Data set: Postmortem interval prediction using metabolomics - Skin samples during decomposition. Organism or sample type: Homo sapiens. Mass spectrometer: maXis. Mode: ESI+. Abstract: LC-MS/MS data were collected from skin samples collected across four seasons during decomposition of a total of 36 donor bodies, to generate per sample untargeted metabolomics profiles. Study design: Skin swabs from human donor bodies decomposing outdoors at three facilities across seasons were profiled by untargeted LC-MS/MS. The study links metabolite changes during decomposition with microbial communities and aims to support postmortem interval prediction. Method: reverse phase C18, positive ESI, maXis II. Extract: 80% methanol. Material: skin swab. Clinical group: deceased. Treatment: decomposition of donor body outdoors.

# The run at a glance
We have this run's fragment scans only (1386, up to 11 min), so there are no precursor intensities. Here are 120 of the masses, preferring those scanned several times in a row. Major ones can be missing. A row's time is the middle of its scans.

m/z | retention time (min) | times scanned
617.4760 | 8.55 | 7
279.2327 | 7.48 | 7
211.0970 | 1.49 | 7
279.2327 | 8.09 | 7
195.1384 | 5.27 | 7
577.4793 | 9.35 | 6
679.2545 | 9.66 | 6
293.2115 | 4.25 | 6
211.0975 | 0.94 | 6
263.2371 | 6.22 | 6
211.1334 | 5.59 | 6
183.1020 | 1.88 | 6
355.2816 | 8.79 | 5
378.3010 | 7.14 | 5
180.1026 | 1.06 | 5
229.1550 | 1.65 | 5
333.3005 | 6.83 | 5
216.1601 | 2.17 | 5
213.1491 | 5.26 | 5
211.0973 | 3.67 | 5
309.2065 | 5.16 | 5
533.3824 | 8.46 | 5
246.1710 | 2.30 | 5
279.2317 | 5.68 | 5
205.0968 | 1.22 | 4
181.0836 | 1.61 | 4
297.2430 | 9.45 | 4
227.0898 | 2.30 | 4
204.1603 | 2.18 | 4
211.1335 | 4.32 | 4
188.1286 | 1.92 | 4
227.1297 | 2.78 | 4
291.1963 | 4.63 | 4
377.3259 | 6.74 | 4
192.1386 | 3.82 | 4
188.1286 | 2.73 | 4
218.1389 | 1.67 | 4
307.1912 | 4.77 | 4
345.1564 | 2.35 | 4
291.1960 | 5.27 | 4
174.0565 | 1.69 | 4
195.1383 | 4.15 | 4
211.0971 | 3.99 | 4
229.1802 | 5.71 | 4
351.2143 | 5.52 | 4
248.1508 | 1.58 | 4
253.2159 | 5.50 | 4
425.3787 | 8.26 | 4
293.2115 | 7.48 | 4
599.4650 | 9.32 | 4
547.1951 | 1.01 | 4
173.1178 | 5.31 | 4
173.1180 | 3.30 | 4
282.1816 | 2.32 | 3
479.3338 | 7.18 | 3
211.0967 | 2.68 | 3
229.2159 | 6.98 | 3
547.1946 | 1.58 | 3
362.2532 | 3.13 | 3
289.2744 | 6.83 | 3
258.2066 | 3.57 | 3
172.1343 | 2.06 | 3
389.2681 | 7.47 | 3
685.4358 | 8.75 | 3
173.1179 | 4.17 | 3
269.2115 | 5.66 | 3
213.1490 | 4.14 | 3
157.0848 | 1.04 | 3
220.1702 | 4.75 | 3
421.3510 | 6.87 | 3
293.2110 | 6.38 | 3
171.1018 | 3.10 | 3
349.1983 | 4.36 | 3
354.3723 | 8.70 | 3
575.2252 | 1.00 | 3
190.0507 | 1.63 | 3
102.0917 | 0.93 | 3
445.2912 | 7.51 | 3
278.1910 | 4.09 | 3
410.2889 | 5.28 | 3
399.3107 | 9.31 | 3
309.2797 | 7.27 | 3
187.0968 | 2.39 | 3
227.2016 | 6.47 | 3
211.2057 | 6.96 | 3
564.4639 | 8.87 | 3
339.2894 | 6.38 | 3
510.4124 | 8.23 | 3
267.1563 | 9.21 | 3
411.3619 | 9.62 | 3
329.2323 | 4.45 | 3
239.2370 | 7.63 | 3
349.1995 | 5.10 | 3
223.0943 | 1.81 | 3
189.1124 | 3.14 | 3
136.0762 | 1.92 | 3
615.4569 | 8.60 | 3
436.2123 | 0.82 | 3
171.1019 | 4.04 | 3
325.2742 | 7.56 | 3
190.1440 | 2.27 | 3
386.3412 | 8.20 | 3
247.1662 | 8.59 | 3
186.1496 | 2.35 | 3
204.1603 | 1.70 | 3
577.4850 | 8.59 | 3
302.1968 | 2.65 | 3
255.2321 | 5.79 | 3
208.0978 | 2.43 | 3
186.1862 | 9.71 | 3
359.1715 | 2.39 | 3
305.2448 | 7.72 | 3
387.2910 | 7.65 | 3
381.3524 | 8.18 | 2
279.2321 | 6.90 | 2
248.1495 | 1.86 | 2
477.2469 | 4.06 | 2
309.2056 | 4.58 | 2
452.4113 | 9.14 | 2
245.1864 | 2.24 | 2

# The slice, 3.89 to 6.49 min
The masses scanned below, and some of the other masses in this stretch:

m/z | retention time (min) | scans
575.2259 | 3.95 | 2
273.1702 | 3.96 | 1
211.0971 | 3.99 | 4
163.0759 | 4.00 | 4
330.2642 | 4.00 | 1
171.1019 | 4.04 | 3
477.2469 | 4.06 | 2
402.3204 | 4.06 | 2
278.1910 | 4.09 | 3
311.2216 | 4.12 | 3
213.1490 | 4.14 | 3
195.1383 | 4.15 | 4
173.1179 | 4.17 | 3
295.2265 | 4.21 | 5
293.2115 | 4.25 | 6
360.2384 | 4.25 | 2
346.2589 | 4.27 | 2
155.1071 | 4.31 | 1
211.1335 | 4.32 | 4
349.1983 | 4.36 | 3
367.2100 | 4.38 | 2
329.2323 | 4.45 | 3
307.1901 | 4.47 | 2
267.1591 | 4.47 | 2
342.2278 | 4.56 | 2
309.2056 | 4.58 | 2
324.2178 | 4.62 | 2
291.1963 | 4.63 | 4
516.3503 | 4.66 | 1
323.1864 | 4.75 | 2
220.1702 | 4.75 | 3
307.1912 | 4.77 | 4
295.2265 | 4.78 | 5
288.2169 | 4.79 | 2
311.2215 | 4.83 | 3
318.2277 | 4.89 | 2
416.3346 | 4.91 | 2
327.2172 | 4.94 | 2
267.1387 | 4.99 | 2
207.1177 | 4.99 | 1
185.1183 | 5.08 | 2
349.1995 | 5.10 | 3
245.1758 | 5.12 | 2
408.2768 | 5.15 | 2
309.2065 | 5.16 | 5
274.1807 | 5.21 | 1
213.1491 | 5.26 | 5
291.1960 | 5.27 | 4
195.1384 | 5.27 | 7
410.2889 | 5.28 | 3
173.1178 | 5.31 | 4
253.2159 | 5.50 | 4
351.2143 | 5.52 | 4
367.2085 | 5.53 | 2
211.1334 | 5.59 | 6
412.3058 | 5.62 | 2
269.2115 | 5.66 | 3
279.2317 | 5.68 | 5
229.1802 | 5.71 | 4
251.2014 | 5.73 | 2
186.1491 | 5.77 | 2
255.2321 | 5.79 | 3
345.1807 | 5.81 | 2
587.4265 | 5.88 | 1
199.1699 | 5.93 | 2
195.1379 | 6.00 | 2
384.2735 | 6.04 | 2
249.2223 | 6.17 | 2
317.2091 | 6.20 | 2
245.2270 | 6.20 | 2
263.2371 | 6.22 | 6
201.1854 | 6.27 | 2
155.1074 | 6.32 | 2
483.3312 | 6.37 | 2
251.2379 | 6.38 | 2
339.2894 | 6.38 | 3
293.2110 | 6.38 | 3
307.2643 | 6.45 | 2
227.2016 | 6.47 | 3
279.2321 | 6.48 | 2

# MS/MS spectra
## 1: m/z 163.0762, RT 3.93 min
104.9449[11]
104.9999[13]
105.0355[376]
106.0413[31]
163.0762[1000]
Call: Composition C10H11O2+; not identified further. This scan alone may not settle the call.

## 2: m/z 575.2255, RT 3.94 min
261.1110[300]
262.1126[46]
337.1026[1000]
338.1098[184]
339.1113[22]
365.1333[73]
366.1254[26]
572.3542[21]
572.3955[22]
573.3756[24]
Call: Ion formula probably C31H36NaO9+.
Assigned peaks: 337.1026: C18H18NaO5+; 365.1333: C20H22NaO5+

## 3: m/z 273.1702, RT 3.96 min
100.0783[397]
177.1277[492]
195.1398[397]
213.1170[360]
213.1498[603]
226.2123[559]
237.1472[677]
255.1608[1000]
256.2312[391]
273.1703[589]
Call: Composition C14H25O5+; not identified further. This scan alone may not settle the call. Some main peaks are unassigned, so the spectrum may be mixed.

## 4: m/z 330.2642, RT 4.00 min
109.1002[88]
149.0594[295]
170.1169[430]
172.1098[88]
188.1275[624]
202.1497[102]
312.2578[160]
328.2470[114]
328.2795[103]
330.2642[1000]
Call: Ion formula probably C18H36NO4+.
Assigned peaks: 109.1002: C8H13+; 149.0594: C9H9O2+; 170.1169: C9H16NO2+; 188.1275: C9H18NO3+; 330.2642: precursor

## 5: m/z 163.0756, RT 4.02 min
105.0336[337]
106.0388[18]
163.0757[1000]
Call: Composition C10H11O2+; not identified further.
Assigned peaks: 105.0336: C7H5O+; 163.0757: precursor
Structure candidates, most likely first: Allyl benzoate, C=CCOC(=O)c1ccccc1 as [M+H]+ (38%); Benzoylacetone, CC(=O)CC(=O)c1ccccc1 as [M+H]+ (11%); 3-hydroxypropyl benzoate, O=C(OCCCO)c1ccccc1 as [M+H-H2O]+ (6%); not listed (45%)

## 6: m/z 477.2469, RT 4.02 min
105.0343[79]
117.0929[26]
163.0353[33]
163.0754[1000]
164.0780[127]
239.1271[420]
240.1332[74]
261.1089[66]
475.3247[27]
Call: Composition C26H37O8+; not identified further. Class: Benzene and substituted derivatives.
Assigned peaks: 105.0343: C7H5O+; 163.0754: C10H11O2+; 239.1271: C13H19O4+

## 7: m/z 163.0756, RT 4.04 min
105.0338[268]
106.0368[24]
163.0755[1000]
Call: Composition C10H11O2+; not identified further.
Assigned peaks: 105.0338: C7H5O+; 163.0755: precursor
Structure candidates, most likely first: Allyl benzoate, C=CCOC(=O)c1ccccc1 as [M+H]+ (38%); Benzoylacetone, CC(=O)CC(=O)c1ccccc1 as [M+H]+ (11%); 3-hydroxypropyl benzoate, O=C(OCCCO)c1ccccc1 as [M+H-H2O]+ (6%); not listed (45%)

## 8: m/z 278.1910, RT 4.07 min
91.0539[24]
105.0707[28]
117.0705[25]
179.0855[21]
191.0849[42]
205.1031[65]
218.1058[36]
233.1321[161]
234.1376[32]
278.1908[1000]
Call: Composition C20H24N+; not identified further. Class: Dibenzocycloheptenes.
Assigned peaks: 91.0539: C7H7+; 105.0707: C8H9+; 117.0705: C9H9+; 179.0855: C14H11+; 191.0849: C15H11+; 205.1031: C16H13+; 233.1321: C18H17+; 278.1908: precursor

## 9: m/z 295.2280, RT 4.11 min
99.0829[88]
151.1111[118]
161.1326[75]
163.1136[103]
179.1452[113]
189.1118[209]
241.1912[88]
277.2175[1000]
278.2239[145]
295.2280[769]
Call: Composition C18H31O3+; not identified further.
Assigned peaks: 151.1111: C10H15O+; 161.1326: C12H17+; 163.1136: C11H15O+; 277.2175: C18H29O2+; 295.2280: precursor

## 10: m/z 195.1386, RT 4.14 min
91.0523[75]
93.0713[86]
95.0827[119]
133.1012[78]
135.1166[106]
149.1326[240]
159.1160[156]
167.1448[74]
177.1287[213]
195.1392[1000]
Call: Composition C12H19O2+; not identified further.
Assigned peaks: 93.0713: C7H9+; 133.1012: C10H13+; 135.1166: C10H15+; 149.1326: C11H17+; 159.1160: C12H15+; 167.1448: C11H19O+; 177.1287: C12H17O+; 195.1392: precursor

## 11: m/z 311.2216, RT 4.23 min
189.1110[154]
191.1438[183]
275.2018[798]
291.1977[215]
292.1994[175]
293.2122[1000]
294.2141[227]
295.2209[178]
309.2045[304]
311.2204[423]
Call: Composition C18H31O4+; not identified further.
Assigned peaks: 189.1110: C9H17O4+; 191.1438: C13H19O+; 275.2018: C18H27O2+; 293.2122: C18H29O3+; 311.2204: precursor

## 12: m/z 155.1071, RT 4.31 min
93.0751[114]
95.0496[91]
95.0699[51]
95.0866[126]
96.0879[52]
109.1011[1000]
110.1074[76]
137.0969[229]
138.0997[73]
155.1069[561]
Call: Composition C9H15O2+; not identified further.
Assigned peaks: 95.0496: C6H7O+; 95.0866: C7H11+; 109.1011: C8H13+; 137.0969: C9H13O+; 155.1069: precursor

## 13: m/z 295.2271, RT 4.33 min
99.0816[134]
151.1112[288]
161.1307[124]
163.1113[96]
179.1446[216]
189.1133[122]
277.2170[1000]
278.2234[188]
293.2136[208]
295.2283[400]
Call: Composition C18H31O3+; not identified further.
Assigned peaks: 99.0816: C6H11O+; 151.1112: C10H15O+; 163.1113: C11H15O+; 179.1446: C12H19O+; 277.2170: C18H29O2+; 295.2283: precursor

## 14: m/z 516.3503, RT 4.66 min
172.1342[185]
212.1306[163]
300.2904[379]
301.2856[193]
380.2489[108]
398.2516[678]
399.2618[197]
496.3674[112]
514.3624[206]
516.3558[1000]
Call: No confident match or formula.

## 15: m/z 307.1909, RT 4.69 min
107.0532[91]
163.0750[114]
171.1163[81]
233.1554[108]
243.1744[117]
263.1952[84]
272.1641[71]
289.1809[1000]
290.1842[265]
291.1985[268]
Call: Ion formula probably C18H27O4+.
Assigned peaks: 163.0750: C10H11O2+; 171.1163: C13H15+; 233.1554: C15H21O2+; 243.1744: C17H23O+; 289.1809: C18H25O3+

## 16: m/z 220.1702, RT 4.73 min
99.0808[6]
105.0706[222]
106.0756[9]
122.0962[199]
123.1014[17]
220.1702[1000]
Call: C14H22NO+; most likely C14H21NO as [M+H]+. No structure assigned. Class: Fatty Acyls.
Assigned peaks: 105.0706: C8H9+; 122.0962: C8H12N+; 220.1702: precursor
Structure candidates for C14H21NO [M+H]+, most likely first: 3-methyl-N-(2-phenylethyl)pentanamide, CCC(C)CC(=O)NCCc1ccccc1 (13%); Phenylethylamide 219.2, CCCCCC(=O)NCCc1ccccc1 (9%); not listed (78%)

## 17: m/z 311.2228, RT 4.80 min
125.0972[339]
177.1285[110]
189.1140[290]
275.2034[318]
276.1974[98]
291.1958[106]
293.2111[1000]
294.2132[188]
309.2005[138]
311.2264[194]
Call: Composition C18H31O4+; not identified further.
Assigned peaks: 125.0972: C8H13O+; 177.1285: C12H17O+; 189.1140: C9H17O4+; 275.2034: C18H27O2+; 293.2111: C18H29O3+

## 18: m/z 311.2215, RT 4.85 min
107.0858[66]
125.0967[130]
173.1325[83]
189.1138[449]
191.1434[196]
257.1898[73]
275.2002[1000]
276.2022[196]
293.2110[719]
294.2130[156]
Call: Composition C18H31O4+; not identified further.
Assigned peaks: 107.0858: C8H11+; 125.0967: C8H13O+; 189.1138: C9H17O4+; 191.1434: C13H19O+; 257.1898: C18H25O+; 275.2002: C18H27O2+; 293.2110: C18H29O3+

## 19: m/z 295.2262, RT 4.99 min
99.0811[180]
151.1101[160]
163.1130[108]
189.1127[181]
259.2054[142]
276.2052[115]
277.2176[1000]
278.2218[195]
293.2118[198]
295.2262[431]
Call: Composition C18H31O3+; not identified further.
Assigned peaks: 99.0811: C6H11O+; 151.1101: C10H15O+; 163.1130: C11H15O+; 259.2054: C18H27O+; 277.2176: C18H29O2+; 295.2262: precursor

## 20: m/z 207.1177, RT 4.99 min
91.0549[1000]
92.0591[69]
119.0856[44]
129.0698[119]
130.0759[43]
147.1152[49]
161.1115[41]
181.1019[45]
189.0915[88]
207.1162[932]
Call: Composition C16H15+; not identified further. This scan alone may not settle the call.
Assigned peaks: 91.0549: C7H7+; 119.0856: C9H11+; 129.0698: C10H9+; 181.1019: C14H13+; 207.1162: precursor

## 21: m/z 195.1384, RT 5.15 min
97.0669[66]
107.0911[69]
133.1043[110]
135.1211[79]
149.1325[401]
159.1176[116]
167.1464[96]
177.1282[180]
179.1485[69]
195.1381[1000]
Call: Composition C12H19O2+; not identified further.
Assigned peaks: 149.1325: C11H17+; 159.1176: C12H15+; 177.1282: C12H17O+; 195.1381: precursor

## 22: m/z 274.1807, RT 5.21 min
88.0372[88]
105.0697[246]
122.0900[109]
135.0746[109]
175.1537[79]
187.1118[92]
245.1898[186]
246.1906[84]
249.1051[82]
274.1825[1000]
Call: Ion formula probably C17H24NO2+.

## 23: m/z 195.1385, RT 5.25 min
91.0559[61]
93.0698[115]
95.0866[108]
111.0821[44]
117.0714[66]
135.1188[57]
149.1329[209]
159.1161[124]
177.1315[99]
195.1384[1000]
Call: Composition C12H19O2+; not identified further.
Assigned peaks: 91.0559: C7H7+; 93.0698: C7H9+; 95.0866: C7H11+; 111.0821: C7H11O+; 117.0714: C9H9+; 149.1329: C11H17+; 159.1161: C12H15+; 195.1384: precursor

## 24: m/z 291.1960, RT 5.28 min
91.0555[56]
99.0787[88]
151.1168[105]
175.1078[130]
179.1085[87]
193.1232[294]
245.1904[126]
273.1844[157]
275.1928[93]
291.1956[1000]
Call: Composition C18H27O3+; not identified further.
Assigned peaks: 91.0555: C7H7+; 99.0787: C6H11O+; 179.1085: C11H15O2+; 193.1232: C12H17O2+; 245.1904: C17H25O+; 273.1844: C18H25O2+; 291.1956: precursor

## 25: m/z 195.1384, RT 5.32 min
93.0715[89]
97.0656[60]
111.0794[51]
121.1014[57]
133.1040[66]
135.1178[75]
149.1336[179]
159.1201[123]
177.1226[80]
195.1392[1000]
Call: Composition C12H19O2+; not identified further.
Assigned peaks: 93.0715: C7H9+; 97.0656: C6H9O+; 111.0794: C7H11O+; 121.1014: C9H13+; 135.1178: C10H15+; 149.1336: C11H17+; 195.1392: precursor

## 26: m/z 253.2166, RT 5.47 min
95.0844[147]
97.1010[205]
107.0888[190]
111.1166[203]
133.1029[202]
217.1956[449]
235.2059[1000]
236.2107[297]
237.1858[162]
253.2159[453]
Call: Composition C16H29O2+; not identified further.
Assigned peaks: 95.0844: C7H11+; 97.1010: C7H13+; 111.1166: C8H15+; 133.1029: C10H13+; 217.1956: C16H25+; 235.2059: C16H27O+; 237.1858: C15H25O2+; 253.2159: precursor

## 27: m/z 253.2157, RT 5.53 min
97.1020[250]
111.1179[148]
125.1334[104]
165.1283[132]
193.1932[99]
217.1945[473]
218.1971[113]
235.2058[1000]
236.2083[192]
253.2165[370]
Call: Composition C16H29O2+; not identified further.
Assigned peaks: 97.1020: C7H13+; 111.1179: C8H15+; 125.1334: C9H17+; 165.1283: C11H17O+; 193.1932: C14H25+; 217.1945: C16H25+; 235.2058: C16H27O+; 253.2165: precursor

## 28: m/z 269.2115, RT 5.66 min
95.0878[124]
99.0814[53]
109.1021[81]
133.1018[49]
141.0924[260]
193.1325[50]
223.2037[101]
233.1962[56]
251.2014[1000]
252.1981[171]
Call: C16H29O3+; most likely C16H28O3 as [M+H]+. No structure assigned.
Assigned peaks: 99.0814: C6H11O+; 109.1021: C8H13+; 133.1018: C10H13+; 141.0924: C8H13O2+; 223.2037: C15H27O+; 251.2014: C16H27O2+
Structure candidates for C16H28O3 [M+H]+, most likely first: NP45, CC1(C)CCCC2(C)C1CCC(C)(O)C2CC(=O)O (14%); not listed (86%)

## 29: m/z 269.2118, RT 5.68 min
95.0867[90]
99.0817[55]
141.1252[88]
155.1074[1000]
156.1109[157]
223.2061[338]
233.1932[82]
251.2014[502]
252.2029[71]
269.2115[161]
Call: Composition C16H29O3+; not identified further.
Assigned peaks: 95.0867: C7H11+; 99.0817: C6H11O+; 155.1074: C9H15O2+; 223.2061: C15H27O+; 251.2014: C16H27O2+; 269.2115: precursor

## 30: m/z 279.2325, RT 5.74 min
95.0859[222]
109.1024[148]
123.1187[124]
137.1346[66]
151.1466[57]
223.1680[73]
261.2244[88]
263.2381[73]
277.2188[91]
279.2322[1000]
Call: Composition C18H31O2+; not identified further.
Assigned peaks: 95.0859: C7H11+; 109.1024: C8H13+; 151.1466: C11H19+; 223.1680: C14H23O2+; 261.2244: C18H29O+; 279.2322: precursor

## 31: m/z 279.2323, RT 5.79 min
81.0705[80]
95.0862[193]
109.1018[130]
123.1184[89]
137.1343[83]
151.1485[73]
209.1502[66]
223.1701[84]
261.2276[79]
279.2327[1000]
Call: Composition C18H31O2+; not identified further.
Assigned peaks: 81.0705: C6H9+; 95.0862: C7H11+; 109.1018: C8H13+; 123.1184: C9H15+; 137.1343: C10H17+; 151.1485: C11H19+; 223.1701: C14H23O2+; 279.2327: precursor

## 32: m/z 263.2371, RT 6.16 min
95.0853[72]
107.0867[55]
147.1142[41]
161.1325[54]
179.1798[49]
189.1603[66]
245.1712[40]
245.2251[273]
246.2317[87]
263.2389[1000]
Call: Composition C18H31O+; not identified further.
Assigned peaks: 95.0853: C7H11+; 107.0867: C8H11+; 161.1325: C12H17+; 179.1798: C13H23+; 245.2251: C18H29+; 263.2389: precursor

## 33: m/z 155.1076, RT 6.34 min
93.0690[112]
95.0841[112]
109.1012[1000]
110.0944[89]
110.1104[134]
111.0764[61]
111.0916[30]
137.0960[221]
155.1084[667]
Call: C9H15O2+; most likely C9H14O2 as [M+H]+. No structure assigned.
Assigned peaks: 93.0690: C7H9+; 95.0841: C7H11+; 109.1012: C8H13+; 137.0960: C9H13O+; 155.1084: precursor
Structure candidates for C9H14O2 [M+H]+, most likely first: 2-nonen-4-olide, CCCCCC1C=CC(=O)O1 (43%); 2-butan-2-yl-2,3-dihydropyran-6-one, CCC(C)C1CC=CC(=O)O1 (5%); 2-butyl-3-methyl-2H-furan-5-one, CCCCC1OC(=O)C=C1C (3%); not listed (49%)

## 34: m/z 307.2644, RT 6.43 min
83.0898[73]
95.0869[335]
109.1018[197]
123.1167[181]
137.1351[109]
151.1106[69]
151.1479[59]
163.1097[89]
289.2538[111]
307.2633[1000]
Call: Composition C20H35O2+; not identified further.
Assigned peaks: 95.0869: C7H11+; 109.1018: C8H13+; 123.1167: C9H15+; 151.1106: C10H15O+; 151.1479: C11H19+; 289.2538: C20H33O+; 307.2633: precursor

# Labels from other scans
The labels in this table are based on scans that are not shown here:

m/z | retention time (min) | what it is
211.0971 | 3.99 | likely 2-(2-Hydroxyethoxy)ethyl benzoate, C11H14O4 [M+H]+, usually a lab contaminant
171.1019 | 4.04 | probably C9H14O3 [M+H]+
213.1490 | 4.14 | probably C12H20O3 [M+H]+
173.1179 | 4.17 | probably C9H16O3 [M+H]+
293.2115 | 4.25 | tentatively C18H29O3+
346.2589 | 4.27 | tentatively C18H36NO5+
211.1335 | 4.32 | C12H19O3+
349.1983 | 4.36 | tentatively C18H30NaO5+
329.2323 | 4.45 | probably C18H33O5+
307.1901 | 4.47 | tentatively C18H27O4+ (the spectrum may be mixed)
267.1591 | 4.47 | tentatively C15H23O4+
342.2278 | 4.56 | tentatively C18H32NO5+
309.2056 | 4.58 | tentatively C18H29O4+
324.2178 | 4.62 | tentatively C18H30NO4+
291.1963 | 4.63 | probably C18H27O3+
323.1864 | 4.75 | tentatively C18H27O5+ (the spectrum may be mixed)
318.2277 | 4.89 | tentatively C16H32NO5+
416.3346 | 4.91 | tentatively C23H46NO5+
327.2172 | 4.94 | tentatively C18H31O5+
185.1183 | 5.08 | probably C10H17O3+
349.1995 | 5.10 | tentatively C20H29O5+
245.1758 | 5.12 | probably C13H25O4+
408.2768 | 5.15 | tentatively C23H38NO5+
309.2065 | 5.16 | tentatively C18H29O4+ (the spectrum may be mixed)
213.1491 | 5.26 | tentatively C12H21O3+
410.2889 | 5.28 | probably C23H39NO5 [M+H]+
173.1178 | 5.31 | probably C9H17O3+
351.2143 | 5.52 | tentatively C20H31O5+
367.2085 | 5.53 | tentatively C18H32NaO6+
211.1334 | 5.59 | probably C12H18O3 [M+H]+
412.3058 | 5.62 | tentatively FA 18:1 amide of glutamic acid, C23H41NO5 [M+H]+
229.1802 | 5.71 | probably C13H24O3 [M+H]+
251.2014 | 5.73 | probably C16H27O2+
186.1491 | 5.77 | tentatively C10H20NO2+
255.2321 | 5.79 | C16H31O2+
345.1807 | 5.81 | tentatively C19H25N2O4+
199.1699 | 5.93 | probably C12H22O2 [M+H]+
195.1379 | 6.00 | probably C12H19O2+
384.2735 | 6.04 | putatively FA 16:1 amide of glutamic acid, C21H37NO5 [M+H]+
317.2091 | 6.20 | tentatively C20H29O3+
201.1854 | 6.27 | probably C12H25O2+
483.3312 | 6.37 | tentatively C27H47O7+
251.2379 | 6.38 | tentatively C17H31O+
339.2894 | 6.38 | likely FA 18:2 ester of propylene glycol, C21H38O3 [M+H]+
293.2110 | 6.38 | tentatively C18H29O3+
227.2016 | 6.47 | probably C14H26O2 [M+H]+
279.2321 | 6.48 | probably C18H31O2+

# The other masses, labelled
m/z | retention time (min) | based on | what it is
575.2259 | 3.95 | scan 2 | tentatively C31H36NaO9+
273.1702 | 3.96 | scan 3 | probably C14H25O5+ (the spectrum may be mixed)
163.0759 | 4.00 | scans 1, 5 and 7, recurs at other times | probably C10H11O2+ (perhaps background, or a peak's tail)
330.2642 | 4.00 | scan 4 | tentatively C18H36NO4+
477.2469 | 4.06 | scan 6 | C26H37O8+
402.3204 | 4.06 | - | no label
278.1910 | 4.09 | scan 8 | C20H24N+
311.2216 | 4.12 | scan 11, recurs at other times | C18H31O4+ (perhaps background, or a peak's tail)
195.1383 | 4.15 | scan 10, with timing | probably [M+H-H2O]+ of the molecule that gives 213.1490 (C12H20O3)
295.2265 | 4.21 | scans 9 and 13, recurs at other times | C18H31O3+ (perhaps background, or a peak's tail)
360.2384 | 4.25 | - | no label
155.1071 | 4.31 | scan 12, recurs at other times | C9H15O2+ (perhaps background, or a peak's tail)
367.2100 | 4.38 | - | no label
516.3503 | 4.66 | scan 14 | no label
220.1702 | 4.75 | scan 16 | probably C14H21NO [M+H]+
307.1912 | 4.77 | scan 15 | tentatively C18H27O4+
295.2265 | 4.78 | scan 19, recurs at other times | C18H31O3+ (perhaps background, or a peak's tail)
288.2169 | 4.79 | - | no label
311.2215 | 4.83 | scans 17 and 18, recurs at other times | C18H31O4+ (perhaps background, or a peak's tail)
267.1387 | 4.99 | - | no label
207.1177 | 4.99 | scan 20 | probably C16H15+
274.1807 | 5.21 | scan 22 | tentatively C17H24NO2+
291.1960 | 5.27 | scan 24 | C18H27O3+
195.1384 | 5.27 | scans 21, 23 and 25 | C12H19O2+
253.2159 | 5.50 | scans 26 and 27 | C16H29O2+
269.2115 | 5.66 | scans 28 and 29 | probably C16H28O3 [M+H]+
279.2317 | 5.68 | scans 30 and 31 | C18H31O2+
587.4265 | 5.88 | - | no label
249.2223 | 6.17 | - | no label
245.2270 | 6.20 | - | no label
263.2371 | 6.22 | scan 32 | C18H31O+
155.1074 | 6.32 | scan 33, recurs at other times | probably C9H14O2 [M+H]+ (perhaps background, or a peak's tail)
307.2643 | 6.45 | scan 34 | C20H35O2+

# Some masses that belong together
- At 4.14 min, 2 masses probably come from one molecule, C12H20O3: 213.1490 [M+H]+ and 195.1383 [M+H-H2O]+.